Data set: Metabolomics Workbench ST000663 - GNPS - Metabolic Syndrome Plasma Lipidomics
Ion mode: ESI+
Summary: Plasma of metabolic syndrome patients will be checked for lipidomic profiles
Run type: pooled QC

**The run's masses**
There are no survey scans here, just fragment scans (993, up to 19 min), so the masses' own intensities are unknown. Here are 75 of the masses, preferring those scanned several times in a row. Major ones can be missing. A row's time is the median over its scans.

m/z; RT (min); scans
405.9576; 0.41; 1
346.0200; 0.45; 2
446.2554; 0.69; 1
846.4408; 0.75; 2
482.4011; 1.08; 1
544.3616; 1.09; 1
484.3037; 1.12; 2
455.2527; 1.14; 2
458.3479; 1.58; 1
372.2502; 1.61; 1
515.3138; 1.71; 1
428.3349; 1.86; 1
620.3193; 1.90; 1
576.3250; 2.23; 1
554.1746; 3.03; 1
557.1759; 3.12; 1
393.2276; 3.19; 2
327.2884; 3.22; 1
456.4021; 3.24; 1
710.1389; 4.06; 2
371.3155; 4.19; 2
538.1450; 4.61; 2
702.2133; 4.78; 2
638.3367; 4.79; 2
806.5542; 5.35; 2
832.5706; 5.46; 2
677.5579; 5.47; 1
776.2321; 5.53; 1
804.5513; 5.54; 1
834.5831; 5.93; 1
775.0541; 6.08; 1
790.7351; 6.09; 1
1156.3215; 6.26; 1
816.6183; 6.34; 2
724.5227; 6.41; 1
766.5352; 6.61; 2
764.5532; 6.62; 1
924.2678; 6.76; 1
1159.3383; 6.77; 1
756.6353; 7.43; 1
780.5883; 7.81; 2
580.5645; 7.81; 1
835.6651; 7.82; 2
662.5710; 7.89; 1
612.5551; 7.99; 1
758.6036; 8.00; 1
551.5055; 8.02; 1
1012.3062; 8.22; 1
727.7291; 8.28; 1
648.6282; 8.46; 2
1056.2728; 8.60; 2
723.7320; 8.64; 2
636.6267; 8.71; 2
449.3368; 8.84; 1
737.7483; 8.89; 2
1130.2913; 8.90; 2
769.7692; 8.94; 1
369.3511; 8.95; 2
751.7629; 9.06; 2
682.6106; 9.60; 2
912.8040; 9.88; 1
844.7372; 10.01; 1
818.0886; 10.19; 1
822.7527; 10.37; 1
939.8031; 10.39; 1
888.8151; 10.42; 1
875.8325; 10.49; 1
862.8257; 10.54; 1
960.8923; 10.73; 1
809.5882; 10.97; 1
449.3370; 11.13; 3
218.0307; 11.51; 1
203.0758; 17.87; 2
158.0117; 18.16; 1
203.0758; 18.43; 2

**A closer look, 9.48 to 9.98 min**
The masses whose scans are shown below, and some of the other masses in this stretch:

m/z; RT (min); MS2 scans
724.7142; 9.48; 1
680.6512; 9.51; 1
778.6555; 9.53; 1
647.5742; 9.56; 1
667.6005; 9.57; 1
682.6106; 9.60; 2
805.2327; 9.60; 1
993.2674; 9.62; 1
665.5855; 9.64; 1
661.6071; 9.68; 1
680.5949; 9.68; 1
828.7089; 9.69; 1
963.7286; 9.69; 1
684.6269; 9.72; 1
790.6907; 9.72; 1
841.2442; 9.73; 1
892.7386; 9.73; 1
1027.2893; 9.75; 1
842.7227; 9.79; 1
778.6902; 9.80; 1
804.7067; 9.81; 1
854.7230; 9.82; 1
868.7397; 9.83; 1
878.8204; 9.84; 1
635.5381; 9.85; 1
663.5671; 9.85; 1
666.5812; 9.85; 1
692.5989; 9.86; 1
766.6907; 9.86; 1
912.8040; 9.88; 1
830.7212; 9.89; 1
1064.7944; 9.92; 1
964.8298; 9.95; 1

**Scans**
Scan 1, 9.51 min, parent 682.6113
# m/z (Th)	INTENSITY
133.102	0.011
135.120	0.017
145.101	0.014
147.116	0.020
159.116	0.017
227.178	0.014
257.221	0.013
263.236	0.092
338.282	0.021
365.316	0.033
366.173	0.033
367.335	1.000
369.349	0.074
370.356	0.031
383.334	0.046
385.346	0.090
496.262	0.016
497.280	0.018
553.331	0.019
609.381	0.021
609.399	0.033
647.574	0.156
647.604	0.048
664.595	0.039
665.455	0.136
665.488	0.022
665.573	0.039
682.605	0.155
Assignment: Likely the lipid CE 18:2;O (C45H76O3, [M+NH4]+). Estimated probability 0.75.

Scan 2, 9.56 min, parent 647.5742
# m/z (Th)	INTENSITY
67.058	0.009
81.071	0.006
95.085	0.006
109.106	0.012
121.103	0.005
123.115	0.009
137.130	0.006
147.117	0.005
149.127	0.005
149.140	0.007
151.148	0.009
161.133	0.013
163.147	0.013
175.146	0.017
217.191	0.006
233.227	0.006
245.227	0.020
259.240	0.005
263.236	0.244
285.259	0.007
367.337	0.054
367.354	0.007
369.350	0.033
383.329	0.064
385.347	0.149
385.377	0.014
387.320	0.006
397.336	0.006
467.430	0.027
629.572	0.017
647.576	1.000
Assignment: Ion C45H75O2+, likely [M+H]+ of C45H74O2; structure open. Estimated probability 0.82. Likely class: Steroids and steroid derivatives.
Possible structures for C45H74O2 [M+H]+ (probability):
  CCCCCC=CCC=CCCCCCCCC(=O)OC1=CCC2(C)C(=CCC3C2CCC2(C)C(C(C)CCCC(C)C)CCC32)C1 (in silico), p=0.15
  CCC=CCC=CCC=CCCCCCCCC(=O)OC=C(C)CCCC(C)C1CCC2C3CCC4CCCCC4(C)C3CCC12C, p=0.14
  C=C1CCC(OC(=O)CCCCCCCC=CCC=CCCCCC)CC1=CC=C1CCCC2(C)C1CCC2C(C)CCCC(C)C, p=0.05
  none of these, p=0.66

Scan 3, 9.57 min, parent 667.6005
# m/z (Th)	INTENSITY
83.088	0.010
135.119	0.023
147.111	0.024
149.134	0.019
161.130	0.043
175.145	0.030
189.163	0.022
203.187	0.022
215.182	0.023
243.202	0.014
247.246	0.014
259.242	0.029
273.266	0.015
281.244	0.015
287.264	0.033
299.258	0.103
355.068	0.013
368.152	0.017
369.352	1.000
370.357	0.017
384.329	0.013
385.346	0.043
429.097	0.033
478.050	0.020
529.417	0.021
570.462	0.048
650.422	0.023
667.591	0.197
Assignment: Likely the lipid CE 18:1;O (C45H78O3, [M+H]+). Estimated probability 0.76.

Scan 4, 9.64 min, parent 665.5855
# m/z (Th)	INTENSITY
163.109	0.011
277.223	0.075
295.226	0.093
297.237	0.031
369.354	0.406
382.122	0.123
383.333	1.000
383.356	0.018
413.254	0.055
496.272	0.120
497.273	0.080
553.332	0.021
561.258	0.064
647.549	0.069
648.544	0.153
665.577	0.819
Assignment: Comes out with scan 1, and together they fit one molecule, C45H76O3, as [M+NH4]+ there and [M+H]+ here. From this scan alone: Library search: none. Tentative formulas, best first: C45H77O3+ 0.47.

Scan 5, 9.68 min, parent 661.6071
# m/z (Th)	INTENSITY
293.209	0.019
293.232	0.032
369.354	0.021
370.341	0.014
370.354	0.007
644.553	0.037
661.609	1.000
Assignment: Tentative composition C41H82NaO4+. Another ion of the same compound would help confirm this.

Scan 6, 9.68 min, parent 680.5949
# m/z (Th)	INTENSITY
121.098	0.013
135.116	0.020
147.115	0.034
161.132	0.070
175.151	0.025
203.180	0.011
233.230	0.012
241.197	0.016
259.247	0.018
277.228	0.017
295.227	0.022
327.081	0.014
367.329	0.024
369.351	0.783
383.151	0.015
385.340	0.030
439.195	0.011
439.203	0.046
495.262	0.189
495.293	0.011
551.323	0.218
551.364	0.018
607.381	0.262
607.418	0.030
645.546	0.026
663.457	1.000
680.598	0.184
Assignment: Composition C45H78NO3+; not identified further. This scan alone may not settle the call. Much of the strong signal is not assigned to this ion.

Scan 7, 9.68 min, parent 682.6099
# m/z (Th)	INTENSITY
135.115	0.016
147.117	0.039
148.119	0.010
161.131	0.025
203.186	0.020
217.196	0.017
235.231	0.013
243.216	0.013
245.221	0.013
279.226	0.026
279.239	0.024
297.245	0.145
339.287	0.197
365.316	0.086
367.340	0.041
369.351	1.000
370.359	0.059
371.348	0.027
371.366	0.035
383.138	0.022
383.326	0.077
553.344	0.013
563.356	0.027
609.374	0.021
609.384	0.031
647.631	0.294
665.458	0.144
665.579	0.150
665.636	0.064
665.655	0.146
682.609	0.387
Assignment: Likely the lipid CE 18:2;O (C45H76O3, [M+NH4]+). This scan alone may not settle the call. Estimated probability 0.77.

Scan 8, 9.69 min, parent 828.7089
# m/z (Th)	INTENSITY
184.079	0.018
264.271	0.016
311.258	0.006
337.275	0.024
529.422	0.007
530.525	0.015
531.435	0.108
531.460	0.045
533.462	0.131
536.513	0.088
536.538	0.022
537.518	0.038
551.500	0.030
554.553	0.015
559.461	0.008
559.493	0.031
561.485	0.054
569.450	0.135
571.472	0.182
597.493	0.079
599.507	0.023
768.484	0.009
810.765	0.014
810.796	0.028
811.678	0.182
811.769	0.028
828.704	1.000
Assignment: Tentative composition C52H94NO6+. Estimated probability 0.88. Likely class: Glycerolipids.

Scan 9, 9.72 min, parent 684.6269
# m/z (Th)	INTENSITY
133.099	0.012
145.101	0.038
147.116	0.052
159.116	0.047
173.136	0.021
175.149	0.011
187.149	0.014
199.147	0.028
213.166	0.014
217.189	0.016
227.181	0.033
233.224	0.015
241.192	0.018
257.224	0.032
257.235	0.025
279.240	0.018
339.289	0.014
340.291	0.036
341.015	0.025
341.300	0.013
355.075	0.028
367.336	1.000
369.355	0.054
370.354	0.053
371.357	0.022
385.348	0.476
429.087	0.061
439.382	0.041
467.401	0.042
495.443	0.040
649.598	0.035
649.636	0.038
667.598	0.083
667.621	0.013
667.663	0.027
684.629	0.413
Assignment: Tentative composition C45H82NO3+. Estimated probability 0.65.
Possible structures for C45H78O3 [M+NH4]+ (probability):
  CCCCCCCCC=CCCCCCCCC(=O)OC1CC(O)CC2=CCC3C4CCC(C(C)CCCC(C)C)C4(C)CCC3C21C, p=0.17
  CCCCCCCCC=CCCCCCCCC(=O)OC1CCC2(C)C(=CC(O)C3C2CCC2(C)C(C(C)CCCC(C)C)CCC32)C1, p=0.12
  CCCCCCCCC=CCCCCCCCC(=O)OC1C=C2CC(O)CCC2(C)C2CCC3(C)C(C(C)CCCC(C)C)CCC3C12, p=0.10
  none of these, p=0.61

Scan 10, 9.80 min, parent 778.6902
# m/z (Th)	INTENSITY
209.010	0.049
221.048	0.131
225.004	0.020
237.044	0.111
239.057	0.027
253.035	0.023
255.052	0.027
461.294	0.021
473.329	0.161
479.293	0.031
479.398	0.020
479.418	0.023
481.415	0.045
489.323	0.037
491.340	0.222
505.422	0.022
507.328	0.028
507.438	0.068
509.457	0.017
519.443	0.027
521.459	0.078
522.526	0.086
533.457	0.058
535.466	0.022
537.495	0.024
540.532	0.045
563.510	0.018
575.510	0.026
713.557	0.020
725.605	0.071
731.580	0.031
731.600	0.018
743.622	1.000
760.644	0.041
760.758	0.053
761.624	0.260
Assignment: Tentative composition C48H92NO6+. This scan alone may not settle the call. Much of the strong signal is not assigned to this ion.

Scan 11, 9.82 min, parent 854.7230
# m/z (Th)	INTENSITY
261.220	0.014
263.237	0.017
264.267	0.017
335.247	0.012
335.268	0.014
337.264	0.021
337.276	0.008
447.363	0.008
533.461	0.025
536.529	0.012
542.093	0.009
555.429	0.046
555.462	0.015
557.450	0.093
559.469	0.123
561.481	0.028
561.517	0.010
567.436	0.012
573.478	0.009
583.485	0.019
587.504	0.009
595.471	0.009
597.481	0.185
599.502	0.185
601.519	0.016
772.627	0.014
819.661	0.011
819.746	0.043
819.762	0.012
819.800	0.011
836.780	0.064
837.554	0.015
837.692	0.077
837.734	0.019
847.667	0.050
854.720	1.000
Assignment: Composition C54H96NO6+; not identified further. This scan alone may not settle the call.

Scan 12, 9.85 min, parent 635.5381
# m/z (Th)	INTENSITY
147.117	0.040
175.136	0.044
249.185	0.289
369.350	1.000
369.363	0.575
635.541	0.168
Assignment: Ion C43H71O3+, likely [M+H]+ of C43H70O3; structure open. Estimated probability 0.73. Likely class: Steroids and steroid derivatives.
Possible structures for C43H70O3 [M+H]+ (probability):
  CCCc1oc(CCCCCCC(=O)OC2CCC3(C)C(=CCC4C3CCC3(C)C(C(C)CCCC(C)C)CCC43)C2)c(C)c1C, p=0.23
  CCCCCc1ccc(CCCCCCC(=O)OC2CCC3(C)C(=CCC4C3CCC3(C)C(C(C)CCCC(C)C)CCC43)C2)o1, p=0.09
  CCCCCCc1ccc(CCCCCC(=O)OC2CCC3(C)C(=CCC4C3CCC3(C)C(C(C)CCCC(C)C)CCC43)C2)o1, p=0.09
  CCCCCc1oc(CCCCC(=O)OC2CCC3(C)C(=CCC4C3CCC3(C)C(C(C)CCCC(C)C)CCC43)C2)c(C)c1C, p=0.06
  CCCCc1ccc(CCCCCCCC(=O)OC2CCC3(C)C(=CCC4C3CCC3(C)C(C(C)CCCC(C)C)CCC43)C2)o1, p=0.06
  none of these, p=0.47

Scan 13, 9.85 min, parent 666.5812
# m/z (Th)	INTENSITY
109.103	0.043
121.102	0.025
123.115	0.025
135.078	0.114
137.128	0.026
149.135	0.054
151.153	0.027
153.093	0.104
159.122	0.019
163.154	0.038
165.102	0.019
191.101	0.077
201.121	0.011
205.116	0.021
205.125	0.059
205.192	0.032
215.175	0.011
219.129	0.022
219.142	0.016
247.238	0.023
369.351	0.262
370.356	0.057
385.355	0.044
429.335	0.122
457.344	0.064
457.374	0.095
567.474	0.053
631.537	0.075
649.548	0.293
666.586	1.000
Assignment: Composition C44H76NO3+; not identified further. This scan alone may not settle the call.

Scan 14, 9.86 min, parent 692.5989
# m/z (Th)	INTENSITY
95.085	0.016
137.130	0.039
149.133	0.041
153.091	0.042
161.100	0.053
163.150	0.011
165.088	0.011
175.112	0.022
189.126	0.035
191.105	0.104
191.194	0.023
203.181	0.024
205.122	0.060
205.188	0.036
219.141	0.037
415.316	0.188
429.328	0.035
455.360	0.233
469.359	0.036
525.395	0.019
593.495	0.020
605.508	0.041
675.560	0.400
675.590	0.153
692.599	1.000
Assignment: Tentative composition C46H78NO3+. This scan alone may not settle the call.

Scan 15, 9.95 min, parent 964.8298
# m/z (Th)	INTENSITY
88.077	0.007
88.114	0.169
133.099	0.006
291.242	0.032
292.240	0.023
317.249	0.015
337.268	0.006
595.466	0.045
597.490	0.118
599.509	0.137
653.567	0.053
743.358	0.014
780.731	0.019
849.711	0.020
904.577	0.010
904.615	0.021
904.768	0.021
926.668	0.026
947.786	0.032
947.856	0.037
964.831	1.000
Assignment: Tentative composition C62H110NO6+. This scan alone may not settle the call.

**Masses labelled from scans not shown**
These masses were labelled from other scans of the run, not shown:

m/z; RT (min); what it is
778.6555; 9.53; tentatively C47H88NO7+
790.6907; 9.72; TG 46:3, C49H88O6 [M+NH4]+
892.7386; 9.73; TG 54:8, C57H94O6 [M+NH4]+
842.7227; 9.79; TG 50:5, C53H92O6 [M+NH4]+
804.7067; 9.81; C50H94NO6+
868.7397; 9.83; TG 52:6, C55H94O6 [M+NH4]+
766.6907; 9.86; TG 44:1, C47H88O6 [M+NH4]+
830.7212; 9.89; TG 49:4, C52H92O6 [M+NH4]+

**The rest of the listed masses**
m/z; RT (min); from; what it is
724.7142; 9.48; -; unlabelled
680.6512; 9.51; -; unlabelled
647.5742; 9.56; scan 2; probably C45H74O2 [M+H]+
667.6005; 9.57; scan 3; likely CE 18:1;O, C45H78O3 [M+H]+
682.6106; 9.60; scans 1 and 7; likely CE 18:2;O, C45H76O3 [M+NH4]+
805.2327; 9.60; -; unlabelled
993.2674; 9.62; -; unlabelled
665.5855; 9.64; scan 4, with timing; probably [M+H]+ of the molecule that gives 682.6106 (likely CE 18:2;O)
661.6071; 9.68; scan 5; tentatively C41H82NaO4+
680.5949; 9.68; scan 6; probably C45H78NO3+ (the spectrum may be mixed)
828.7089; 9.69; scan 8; tentatively C52H94NO6+
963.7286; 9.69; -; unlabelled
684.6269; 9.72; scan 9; tentatively C45H82NO3+
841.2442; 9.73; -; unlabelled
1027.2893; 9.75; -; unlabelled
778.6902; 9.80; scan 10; tentatively C48H92NO6+ (the spectrum may be mixed)
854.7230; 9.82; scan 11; probably C54H96NO6+
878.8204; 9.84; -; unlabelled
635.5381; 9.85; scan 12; probably C43H70O3 [M+H]+
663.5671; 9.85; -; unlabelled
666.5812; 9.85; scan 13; probably C44H76NO3+
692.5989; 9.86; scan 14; tentatively C46H78NO3+
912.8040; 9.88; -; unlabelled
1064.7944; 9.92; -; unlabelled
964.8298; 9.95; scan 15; tentatively C62H110NO6+

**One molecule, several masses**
- At 9.60 min, 2 masses probably come from one molecule, likely CE 18:2;O (C45H76O3): 682.6106 [M+NH4]+ and 665.5855 [M+H]+.